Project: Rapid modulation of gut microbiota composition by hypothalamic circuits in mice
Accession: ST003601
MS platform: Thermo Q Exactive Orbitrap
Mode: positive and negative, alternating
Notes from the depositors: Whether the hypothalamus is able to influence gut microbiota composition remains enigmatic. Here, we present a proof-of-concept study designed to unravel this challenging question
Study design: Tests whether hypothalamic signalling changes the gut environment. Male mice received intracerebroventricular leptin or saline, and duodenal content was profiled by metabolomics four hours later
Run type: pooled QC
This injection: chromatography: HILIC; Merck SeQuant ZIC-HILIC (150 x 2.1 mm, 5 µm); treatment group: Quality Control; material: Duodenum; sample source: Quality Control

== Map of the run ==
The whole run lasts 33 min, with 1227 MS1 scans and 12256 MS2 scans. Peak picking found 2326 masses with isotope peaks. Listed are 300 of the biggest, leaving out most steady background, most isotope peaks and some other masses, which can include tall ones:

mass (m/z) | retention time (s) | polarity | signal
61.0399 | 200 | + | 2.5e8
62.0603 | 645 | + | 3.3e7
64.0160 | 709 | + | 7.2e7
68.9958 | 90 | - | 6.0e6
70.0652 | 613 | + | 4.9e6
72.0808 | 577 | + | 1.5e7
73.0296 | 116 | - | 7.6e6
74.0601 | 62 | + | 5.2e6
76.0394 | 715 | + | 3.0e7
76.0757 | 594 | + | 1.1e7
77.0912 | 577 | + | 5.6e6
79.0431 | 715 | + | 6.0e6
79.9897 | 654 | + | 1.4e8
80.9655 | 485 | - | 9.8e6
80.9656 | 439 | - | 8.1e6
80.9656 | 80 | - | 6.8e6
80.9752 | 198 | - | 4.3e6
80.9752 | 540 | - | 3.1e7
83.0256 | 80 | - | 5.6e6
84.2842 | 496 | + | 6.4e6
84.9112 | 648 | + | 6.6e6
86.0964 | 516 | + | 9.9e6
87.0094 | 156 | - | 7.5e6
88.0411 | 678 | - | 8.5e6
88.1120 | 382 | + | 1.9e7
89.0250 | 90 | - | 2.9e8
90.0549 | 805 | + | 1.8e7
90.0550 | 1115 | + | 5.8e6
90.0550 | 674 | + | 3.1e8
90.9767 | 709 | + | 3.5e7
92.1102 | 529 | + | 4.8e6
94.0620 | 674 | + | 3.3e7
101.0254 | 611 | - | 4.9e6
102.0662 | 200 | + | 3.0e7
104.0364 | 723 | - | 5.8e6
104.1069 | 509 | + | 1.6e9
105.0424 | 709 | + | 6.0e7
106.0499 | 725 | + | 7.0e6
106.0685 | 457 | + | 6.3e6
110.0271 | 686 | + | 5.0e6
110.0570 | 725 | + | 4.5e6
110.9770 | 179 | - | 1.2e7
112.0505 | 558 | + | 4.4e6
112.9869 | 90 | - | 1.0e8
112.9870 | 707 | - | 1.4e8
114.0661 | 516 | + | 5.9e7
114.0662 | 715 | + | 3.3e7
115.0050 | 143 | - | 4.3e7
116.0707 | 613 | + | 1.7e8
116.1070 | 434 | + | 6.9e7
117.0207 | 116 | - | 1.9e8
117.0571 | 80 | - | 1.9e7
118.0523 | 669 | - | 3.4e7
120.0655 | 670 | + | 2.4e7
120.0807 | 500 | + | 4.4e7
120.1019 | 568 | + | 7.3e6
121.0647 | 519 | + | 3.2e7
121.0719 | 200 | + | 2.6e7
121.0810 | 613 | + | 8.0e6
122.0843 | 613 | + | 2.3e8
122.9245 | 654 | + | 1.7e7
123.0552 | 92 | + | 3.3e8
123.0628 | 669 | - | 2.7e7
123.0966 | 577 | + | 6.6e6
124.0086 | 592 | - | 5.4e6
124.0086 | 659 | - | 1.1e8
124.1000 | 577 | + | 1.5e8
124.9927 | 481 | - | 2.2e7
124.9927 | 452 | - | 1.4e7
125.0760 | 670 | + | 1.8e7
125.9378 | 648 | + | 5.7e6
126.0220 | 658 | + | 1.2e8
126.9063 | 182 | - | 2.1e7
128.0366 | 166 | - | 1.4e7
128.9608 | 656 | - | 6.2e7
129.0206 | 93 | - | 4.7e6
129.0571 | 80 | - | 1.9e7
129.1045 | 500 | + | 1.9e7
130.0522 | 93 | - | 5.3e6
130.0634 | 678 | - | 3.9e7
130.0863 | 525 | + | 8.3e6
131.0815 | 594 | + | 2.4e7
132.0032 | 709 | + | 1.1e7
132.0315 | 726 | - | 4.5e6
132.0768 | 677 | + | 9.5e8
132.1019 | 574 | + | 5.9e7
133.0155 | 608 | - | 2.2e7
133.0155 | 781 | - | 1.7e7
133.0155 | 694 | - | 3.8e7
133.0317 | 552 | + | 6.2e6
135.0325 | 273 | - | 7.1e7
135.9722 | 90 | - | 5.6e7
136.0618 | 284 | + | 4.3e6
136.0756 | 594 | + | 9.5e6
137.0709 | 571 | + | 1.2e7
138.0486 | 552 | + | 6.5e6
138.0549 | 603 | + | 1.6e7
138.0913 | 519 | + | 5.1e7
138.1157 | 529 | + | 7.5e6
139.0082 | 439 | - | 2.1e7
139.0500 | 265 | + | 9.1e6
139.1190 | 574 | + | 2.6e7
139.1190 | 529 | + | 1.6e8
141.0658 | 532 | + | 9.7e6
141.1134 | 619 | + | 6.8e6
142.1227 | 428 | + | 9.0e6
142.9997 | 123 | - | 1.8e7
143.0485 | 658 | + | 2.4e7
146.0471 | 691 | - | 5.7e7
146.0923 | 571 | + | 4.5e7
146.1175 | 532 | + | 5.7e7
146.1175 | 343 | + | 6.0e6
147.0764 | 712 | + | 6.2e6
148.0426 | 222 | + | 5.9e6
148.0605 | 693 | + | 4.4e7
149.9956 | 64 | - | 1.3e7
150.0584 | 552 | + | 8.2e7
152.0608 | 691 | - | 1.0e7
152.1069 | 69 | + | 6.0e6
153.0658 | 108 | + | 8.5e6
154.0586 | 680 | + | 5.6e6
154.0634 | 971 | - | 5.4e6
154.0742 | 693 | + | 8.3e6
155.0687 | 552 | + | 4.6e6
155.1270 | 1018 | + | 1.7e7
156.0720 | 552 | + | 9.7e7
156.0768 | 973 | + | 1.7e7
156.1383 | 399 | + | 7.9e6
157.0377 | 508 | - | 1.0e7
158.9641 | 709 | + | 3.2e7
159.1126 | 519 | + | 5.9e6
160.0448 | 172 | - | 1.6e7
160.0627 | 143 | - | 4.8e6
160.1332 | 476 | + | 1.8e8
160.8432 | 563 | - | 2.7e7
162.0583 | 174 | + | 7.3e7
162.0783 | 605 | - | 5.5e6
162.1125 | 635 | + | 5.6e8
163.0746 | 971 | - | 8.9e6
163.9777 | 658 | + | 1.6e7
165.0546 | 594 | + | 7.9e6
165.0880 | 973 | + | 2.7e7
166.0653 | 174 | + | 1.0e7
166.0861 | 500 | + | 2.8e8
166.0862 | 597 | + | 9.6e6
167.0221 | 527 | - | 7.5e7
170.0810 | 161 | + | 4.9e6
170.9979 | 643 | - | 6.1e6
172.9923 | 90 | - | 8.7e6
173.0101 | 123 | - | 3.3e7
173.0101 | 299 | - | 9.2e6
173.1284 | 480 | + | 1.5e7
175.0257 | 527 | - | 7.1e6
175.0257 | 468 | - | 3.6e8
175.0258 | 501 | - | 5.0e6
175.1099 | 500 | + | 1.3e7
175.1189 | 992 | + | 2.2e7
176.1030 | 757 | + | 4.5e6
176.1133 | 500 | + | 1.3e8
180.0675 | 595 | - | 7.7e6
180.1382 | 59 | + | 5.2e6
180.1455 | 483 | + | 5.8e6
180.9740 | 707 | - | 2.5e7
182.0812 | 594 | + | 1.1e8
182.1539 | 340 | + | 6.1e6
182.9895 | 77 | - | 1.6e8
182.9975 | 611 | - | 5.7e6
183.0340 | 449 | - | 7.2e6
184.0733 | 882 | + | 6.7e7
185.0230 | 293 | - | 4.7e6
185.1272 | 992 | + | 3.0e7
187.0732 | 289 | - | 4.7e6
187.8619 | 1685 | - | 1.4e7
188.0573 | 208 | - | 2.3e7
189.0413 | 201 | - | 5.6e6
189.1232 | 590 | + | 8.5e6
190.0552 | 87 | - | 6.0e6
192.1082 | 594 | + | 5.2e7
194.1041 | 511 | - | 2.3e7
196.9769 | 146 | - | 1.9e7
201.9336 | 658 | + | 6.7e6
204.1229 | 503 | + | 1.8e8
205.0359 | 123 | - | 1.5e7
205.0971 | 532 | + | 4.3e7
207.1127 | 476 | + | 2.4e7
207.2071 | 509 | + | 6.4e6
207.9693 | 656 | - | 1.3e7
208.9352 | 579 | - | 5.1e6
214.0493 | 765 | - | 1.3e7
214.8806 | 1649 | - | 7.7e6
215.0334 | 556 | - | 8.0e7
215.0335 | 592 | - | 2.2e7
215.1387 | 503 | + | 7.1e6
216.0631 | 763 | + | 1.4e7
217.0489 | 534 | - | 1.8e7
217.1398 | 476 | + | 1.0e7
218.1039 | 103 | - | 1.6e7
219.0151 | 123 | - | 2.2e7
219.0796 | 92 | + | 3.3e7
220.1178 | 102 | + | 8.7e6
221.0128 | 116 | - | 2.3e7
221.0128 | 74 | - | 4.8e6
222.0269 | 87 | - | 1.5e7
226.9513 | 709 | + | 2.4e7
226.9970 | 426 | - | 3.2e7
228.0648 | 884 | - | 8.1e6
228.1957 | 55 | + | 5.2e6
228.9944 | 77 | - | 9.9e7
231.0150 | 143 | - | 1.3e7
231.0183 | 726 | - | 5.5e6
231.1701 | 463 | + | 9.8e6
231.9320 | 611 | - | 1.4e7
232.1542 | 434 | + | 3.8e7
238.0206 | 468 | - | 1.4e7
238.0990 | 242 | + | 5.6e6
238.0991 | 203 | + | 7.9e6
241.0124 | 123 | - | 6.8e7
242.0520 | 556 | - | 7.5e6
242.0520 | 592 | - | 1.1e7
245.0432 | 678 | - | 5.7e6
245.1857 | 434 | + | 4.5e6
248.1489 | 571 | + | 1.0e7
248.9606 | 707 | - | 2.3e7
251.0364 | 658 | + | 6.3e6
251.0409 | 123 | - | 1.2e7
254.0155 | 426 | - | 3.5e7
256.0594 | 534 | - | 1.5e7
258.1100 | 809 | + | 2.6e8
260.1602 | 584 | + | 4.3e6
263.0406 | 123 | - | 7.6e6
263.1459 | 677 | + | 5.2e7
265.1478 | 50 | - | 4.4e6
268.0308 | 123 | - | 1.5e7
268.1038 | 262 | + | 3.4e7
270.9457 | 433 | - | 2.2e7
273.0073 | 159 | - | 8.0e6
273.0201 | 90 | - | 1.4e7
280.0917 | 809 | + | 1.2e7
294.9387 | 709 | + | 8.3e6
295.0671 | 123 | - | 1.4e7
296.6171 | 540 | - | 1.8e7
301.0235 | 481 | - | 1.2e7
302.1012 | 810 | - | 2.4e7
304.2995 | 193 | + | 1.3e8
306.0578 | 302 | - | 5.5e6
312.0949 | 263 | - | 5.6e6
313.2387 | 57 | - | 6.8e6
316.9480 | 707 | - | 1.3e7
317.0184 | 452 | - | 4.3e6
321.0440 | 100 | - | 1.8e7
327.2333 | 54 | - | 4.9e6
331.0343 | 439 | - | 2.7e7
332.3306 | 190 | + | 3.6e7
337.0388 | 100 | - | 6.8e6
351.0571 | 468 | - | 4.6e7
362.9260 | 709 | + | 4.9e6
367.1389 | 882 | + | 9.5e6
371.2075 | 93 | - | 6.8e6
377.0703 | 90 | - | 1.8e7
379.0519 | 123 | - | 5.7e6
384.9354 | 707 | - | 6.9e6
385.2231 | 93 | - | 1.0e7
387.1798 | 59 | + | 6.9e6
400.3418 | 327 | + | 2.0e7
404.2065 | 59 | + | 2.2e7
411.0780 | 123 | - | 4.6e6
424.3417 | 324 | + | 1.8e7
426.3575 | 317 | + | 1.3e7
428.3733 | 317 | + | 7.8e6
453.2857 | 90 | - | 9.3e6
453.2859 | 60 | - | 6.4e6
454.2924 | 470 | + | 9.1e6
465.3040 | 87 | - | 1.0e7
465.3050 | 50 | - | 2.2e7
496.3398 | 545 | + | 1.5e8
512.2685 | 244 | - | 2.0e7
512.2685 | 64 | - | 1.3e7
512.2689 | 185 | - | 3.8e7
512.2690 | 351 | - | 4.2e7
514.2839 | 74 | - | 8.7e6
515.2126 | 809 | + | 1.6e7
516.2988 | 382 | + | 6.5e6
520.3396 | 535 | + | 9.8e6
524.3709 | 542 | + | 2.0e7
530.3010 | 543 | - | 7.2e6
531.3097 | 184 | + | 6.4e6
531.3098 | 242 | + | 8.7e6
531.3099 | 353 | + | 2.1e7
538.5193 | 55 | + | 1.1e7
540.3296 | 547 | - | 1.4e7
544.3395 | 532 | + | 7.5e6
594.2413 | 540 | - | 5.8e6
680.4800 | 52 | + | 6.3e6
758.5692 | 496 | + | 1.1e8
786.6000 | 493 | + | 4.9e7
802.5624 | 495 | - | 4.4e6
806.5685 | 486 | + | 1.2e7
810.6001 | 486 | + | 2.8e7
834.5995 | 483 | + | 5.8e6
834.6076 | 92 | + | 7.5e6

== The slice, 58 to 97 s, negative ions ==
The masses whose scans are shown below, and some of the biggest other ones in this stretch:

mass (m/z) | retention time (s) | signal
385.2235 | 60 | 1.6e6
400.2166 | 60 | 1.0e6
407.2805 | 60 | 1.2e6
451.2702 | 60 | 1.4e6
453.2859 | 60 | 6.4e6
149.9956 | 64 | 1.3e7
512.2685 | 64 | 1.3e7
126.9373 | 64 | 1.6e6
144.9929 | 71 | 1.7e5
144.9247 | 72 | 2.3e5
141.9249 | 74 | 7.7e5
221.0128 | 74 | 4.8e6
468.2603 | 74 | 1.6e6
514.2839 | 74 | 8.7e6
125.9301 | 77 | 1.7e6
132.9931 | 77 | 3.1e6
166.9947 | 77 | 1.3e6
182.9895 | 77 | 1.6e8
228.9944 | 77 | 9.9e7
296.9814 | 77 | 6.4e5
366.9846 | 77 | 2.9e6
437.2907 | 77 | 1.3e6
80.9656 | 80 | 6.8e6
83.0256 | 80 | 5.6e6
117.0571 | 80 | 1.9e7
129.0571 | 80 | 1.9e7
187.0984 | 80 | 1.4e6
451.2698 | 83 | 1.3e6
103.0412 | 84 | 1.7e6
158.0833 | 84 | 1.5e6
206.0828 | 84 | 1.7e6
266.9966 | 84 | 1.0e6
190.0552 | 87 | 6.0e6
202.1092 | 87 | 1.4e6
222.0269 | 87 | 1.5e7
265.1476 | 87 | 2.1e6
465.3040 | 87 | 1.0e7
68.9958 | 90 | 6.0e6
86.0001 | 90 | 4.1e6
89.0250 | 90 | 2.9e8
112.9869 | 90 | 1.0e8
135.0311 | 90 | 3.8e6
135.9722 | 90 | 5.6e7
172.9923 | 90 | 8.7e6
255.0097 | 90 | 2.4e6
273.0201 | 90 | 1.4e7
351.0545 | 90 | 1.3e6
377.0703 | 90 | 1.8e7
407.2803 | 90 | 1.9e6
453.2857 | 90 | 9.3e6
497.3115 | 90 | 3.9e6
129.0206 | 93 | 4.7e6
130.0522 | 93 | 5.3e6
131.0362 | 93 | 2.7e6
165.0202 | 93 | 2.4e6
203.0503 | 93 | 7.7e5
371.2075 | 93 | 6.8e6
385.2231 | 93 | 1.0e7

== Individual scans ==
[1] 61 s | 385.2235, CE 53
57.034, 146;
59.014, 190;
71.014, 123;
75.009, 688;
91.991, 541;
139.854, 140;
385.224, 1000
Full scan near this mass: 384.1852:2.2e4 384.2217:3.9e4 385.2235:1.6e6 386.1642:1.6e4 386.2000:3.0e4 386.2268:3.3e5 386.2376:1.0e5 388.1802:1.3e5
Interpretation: Tentative formulas, best first: C20H33O7- 0.85. Top candidate: [M-H]- of C20H34O7. Assuming C20H33O7-: peaks explained: 75.009 C2H3O3-, 71.014 C3H3O2-, 59.014 C2H3O2-, 57.034 C3H5O-.

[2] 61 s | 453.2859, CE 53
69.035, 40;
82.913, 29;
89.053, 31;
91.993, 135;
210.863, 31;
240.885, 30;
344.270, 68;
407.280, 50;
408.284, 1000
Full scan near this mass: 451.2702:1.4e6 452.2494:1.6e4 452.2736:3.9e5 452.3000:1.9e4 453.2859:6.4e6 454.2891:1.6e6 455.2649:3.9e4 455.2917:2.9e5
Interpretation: Tentative composition C25H41O7-. Some main peaks are unassigned, so the spectrum may be mixed.

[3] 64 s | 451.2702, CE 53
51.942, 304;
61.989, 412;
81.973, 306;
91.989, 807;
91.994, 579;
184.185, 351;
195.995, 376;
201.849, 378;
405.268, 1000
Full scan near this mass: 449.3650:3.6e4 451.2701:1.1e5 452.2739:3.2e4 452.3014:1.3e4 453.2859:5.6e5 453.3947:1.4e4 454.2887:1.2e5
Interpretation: Tentative composition C25H39O7-. Some main peaks are unassigned, so the spectrum may be mixed.

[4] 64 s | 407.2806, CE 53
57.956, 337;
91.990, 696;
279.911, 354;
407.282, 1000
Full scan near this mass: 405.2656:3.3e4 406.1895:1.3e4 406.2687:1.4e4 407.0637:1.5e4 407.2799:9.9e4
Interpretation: Tentative composition C24H39O5-. (p = 0.51).
Structure candidates for C24H40O5 [M-H]-, most likely first: cholic acid, CC(CCC(=O)O)C1CCC2C3C(O)CC4CC(O)CCC4(C)C3CC(O)C12C: 0.27; none of these: 0.73

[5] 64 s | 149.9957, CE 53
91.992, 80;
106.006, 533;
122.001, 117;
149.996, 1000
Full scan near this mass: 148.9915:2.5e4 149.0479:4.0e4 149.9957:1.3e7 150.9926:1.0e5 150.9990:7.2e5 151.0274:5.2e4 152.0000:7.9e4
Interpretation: Tentative composition C3H5NO4P-. (p = 0.61).
Peak assignments: 122.001 C2H5NO3P-; 149.996 C3H5NO4P- (precursor)

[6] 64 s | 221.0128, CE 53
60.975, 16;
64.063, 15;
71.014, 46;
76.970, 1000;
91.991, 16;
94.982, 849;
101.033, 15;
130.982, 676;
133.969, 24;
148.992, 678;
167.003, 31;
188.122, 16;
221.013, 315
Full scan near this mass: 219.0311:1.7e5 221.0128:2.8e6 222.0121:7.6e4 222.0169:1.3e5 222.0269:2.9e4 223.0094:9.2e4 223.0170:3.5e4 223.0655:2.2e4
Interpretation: Reads as inorganic or metal-containing ion. (p = 0.80)

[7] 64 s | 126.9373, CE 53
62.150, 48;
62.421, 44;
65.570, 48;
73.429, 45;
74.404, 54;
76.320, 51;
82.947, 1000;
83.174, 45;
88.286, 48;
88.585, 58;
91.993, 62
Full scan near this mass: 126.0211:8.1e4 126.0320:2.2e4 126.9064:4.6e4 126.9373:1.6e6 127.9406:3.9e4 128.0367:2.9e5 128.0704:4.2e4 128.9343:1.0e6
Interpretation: Reads as inorganic or metal-containing ion. A better scan would help confirm this. (p = 0.78)

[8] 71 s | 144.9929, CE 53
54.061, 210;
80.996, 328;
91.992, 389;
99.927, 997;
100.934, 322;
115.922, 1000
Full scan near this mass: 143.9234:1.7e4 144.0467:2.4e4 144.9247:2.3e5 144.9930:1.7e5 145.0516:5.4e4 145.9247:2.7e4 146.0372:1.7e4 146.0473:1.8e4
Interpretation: Reads as inorganic or metal-containing ion. (p = 0.80) The spectrum may be mixed.

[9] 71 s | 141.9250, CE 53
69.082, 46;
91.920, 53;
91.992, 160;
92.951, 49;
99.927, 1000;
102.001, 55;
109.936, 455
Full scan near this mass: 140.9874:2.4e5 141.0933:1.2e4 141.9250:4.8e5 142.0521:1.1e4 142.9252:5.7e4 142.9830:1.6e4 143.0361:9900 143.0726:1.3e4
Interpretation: Reads as inorganic or metal-containing ion. A better scan would help confirm this. (p = 0.78)

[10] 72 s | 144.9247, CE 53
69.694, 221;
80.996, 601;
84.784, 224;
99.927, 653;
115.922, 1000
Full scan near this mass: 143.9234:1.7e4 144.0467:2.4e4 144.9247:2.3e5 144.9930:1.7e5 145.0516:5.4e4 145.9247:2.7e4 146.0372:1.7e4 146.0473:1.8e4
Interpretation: Reads as inorganic or metal-containing ion. (p = 0.80) The spectrum may be mixed.

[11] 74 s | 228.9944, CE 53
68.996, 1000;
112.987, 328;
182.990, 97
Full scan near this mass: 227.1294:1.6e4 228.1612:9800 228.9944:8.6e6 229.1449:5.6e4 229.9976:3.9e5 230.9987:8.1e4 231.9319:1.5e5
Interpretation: Ion formula C4H3F6O4-; adduct and structure open. (p = 0.99).
Peak assignments: 68.996 CF3-; 182.990 C3HF6O2-

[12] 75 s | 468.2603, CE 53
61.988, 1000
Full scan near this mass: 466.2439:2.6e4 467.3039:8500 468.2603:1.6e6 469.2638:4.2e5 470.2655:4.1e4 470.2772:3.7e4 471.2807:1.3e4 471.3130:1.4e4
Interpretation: Tentative composition C24H38NO8-. A better scan would help confirm this. (p = 0.86)

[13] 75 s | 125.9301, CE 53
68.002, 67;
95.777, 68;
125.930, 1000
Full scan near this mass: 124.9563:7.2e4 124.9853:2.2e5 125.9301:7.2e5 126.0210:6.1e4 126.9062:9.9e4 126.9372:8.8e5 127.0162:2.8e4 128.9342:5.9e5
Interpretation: Reads as inorganic or metal-containing ion. A better scan would help confirm this. (p = 0.78)

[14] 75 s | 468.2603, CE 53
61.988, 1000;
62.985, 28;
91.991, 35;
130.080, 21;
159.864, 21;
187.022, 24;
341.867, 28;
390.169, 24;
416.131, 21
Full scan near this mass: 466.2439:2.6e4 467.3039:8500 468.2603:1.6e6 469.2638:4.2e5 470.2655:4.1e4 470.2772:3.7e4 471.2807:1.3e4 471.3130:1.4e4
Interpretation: Tentative composition C24H38NO8-. (p = 0.76)

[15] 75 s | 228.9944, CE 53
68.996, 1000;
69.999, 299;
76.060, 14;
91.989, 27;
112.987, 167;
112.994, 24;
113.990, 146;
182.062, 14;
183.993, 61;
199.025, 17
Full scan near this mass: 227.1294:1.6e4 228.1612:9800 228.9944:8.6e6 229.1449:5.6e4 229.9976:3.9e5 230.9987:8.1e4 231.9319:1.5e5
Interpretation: Ion formula C4H3F6O4-; adduct and structure open. (p = 0.97). Likely class: Organooxygen compounds. A better scan would help confirm this.
Peak assignments: 68.996 CF3-

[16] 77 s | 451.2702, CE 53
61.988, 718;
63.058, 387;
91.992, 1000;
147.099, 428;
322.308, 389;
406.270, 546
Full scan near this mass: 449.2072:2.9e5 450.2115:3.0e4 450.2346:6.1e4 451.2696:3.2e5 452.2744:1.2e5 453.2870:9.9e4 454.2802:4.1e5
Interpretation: Tentative composition C25H39O7-. A better scan would help confirm this. Some main peaks are unassigned, so the spectrum may be mixed.

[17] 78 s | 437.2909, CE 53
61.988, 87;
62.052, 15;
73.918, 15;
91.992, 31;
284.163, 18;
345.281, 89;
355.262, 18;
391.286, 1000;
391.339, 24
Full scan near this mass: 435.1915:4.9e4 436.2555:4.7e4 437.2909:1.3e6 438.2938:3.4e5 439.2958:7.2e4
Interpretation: Ion formula C25H41O6-; adduct and structure open. (p = 1.00). Likely class: Steroids and steroid derivatives.
Peak assignments: 345.281 C23H37O2-; 391.286 C24H39O4-

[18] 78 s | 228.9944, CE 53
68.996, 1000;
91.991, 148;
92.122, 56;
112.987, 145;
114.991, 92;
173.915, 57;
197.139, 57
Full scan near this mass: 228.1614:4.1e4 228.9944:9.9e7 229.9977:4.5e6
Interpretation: Ion formula C4H3F6O4-; adduct and structure open. (p = 0.97). Likely class: Organooxygen compounds. A better scan would help confirm this.
Peak assignments: 68.996 CF3-

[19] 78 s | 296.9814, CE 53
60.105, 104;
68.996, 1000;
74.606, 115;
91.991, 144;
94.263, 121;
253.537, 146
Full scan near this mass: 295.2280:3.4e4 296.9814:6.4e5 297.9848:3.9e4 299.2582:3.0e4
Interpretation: Ion formula C5H4F6NaO6-; adduct and structure open. Another ion of the same compound would help confirm this. (p = 0.97)

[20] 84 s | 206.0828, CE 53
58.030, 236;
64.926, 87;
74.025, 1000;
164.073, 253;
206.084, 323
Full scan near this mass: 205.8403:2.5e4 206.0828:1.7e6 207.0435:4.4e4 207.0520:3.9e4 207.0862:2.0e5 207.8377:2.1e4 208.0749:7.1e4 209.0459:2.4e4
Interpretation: [M-H]- of C11H13NO3, probably N-acetylphenylalanine, CC(=O)NC(Cc1ccccc1)C(=O)O. (p = 0.89). Likely class: Carboxylic acids and derivatives. A better scan would help confirm this.
Peak assignments: 58.030 C2H4NO-; 74.025 C2H4NO2- glycinate; 164.073 C9H10NO2-; 206.084 C11H12NO3- (precursor)
Structure candidates for C11H13NO3 [M-H]-, most likely first: N-acetylphenylalanine, CC(=O)NC(Cc1ccccc1)C(=O)O: 0.89; none of these: 0.11

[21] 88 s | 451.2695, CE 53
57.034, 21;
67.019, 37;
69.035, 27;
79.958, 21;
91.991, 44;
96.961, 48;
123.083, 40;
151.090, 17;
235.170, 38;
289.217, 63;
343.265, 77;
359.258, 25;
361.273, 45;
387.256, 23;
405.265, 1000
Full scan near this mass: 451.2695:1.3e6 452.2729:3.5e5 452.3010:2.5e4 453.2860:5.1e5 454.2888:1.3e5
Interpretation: C24H38O5, seen as [M+HCOO]-. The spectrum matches 3-Dehydrocholic acid, CC(CCC(=O)O)C1CCC2C3C(O)CC4CC(=O)CCC4(C)C3CC(O)C12C (MSI level 2). Alternative with the same formula: 7-Ketodeoxycholic acid (CC(CCC(=O)O)C1CCC2C3C(=O)CC4CC(O)CCC4(C)C3CC(O)C12C). Class: Steroids and steroid derivatives.
Peak assignments: 69.035 C4H5O-; 289.217 C19H29O2-; 343.265 C23H35O2-; 405.265 C24H37O5-

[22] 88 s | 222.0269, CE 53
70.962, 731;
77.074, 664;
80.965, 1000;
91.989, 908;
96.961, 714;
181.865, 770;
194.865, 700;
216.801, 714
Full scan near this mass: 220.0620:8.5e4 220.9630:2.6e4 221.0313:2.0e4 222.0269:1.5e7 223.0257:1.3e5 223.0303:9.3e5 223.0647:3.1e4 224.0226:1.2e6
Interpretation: Reads as inorganic or metal-containing ion. (p = 0.65)

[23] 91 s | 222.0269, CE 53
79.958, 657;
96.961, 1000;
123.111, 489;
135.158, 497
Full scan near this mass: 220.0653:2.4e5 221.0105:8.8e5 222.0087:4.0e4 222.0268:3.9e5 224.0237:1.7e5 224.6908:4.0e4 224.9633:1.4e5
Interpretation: Tentative composition C7H12NO3S2-. A better scan would help confirm this. Some main peaks are unassigned, so the spectrum may be mixed.

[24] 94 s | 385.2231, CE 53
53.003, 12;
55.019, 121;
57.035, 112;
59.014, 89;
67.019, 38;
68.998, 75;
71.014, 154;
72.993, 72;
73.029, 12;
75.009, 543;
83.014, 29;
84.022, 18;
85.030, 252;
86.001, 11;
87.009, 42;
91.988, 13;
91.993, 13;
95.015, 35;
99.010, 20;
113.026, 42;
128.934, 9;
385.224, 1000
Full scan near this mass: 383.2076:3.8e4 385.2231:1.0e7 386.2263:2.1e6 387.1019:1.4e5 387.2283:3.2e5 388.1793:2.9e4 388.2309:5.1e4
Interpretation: Tentative composition C20H33O7-. (p = 0.67).
Peak assignments: 55.019 C3H3O-; 57.035 C3H5O-; 59.014 C2H3O2-; 67.019 C4H3O-; 68.998 C3HO2-; 71.014 C3H3O2-; 72.993 C2HO3-; 75.009 C2H3O3-; 83.014 C4H3O2-; 85.030 C4H5O2-; 87.009 C3H3O3-; 95.015 C5H3O2-; 385.224 C20H33O7- (precursor)

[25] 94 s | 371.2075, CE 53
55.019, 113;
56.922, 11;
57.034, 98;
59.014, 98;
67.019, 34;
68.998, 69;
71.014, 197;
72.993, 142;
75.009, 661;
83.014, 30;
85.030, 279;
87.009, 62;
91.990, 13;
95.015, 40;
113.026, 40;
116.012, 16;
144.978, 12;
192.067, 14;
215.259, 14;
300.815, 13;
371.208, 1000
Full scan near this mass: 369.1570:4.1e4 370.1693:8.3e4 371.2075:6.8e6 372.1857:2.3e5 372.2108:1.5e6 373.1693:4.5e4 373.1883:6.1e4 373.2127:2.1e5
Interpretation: Tentative composition C19H31O7-. (p = 0.70).
Peak assignments: 55.019 C3H3O-; 57.034 C3H5O-; 59.014 C2H3O2-; 67.019 C4H3O-; 68.998 C3HO2-; 71.014 C3H3O2-; 72.993 C2HO3-; 75.009 C2H3O3-; 83.014 C4H3O2-; 85.030 C4H5O2-; 87.009 C3H3O3-; 95.015 C5H3O2-; 371.208 C19H31O7- (precursor)

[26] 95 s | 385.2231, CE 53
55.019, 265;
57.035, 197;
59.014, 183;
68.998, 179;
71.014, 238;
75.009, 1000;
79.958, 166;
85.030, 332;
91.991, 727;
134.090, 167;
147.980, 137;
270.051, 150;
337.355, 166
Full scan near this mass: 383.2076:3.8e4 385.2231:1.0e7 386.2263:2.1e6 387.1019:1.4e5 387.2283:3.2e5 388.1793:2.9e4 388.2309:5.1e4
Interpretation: Tentative composition C20H33O7-. (p = 0.67).
Peak assignments: 55.019 C3H3O-; 57.035 C3H5O-; 59.014 C2H3O2-; 68.998 C3HO2-; 71.014 C3H3O2-; 75.009 C2H3O3-; 85.030 C4H5O2-

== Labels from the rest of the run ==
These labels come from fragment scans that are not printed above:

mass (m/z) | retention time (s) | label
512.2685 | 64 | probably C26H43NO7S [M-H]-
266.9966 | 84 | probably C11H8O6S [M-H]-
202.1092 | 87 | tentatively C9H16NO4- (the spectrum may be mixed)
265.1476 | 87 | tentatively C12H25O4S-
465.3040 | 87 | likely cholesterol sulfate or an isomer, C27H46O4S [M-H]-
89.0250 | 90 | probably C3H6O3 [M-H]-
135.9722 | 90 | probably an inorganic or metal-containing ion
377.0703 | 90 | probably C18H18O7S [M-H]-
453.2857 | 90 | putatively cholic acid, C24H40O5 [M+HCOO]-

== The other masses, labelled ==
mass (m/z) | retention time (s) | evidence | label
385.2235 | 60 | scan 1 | unlabelled
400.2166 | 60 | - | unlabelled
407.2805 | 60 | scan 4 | tentatively C24H39O5-
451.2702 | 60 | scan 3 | tentatively C25H39O7- (the spectrum may be mixed)
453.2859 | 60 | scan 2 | tentatively C25H41O7- (the spectrum may be mixed)
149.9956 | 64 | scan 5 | tentatively C3H5NO4P-
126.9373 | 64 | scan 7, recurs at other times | probably an inorganic or metal-containing ion (perhaps background, or a peak's tail)
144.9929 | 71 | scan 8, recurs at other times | probably an inorganic or metal-containing ion (perhaps background, or a peak's tail)
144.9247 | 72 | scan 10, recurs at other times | probably an inorganic or metal-containing ion (perhaps background, or a peak's tail)
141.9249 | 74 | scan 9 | probably an inorganic or metal-containing ion
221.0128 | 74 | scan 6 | probably an inorganic or metal-containing ion
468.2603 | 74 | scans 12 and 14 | tentatively C24H38NO8-
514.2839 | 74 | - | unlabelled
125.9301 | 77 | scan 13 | probably an inorganic or metal-containing ion
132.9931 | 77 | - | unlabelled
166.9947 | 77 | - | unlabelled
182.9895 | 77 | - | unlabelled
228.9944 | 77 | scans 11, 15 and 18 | C4H3F6O4-
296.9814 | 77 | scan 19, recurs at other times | probably C5H4F6NaO6- (perhaps background, or a peak's tail)
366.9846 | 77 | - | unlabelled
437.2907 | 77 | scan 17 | C25H41O6-
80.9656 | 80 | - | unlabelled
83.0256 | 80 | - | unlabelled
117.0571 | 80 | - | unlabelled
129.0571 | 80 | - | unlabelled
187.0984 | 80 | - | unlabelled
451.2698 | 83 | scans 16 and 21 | putatively 3-Dehydrocholic acid or an isomer, C24H38O5 [M+HCOO]-
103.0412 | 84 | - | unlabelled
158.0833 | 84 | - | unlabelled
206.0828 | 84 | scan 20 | likely N-acetylphenylalanine, C11H13NO3 [M-H]-
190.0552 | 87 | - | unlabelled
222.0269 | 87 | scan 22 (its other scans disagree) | probably an inorganic or metal-containing ion
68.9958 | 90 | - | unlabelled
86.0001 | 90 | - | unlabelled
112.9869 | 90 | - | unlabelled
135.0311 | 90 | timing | probably [M+HCOO]- of the molecule that gives 89.0250 (C3H6O3)
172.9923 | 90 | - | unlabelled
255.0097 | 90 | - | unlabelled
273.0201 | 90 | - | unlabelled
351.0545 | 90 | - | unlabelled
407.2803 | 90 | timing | probably [M-H]- of the molecule that gives 453.2857 (putatively cholic acid)
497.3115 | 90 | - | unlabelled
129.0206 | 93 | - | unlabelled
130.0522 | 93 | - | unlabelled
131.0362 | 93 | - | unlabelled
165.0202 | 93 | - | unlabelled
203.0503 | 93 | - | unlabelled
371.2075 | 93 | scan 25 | tentatively C19H31O7-
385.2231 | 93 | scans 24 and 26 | tentatively C20H33O7-

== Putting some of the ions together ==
- At 90 s, 2 masses probably come from one molecule, putatively cholic acid (C24H40O5): 453.2857 [M+HCOO]- and 407.2803 [M-H]-.
- At 90 s, 2 masses probably come from one molecule, C3H6O3: 89.0250 [M-H]- and 135.0311 [M+HCOO]-.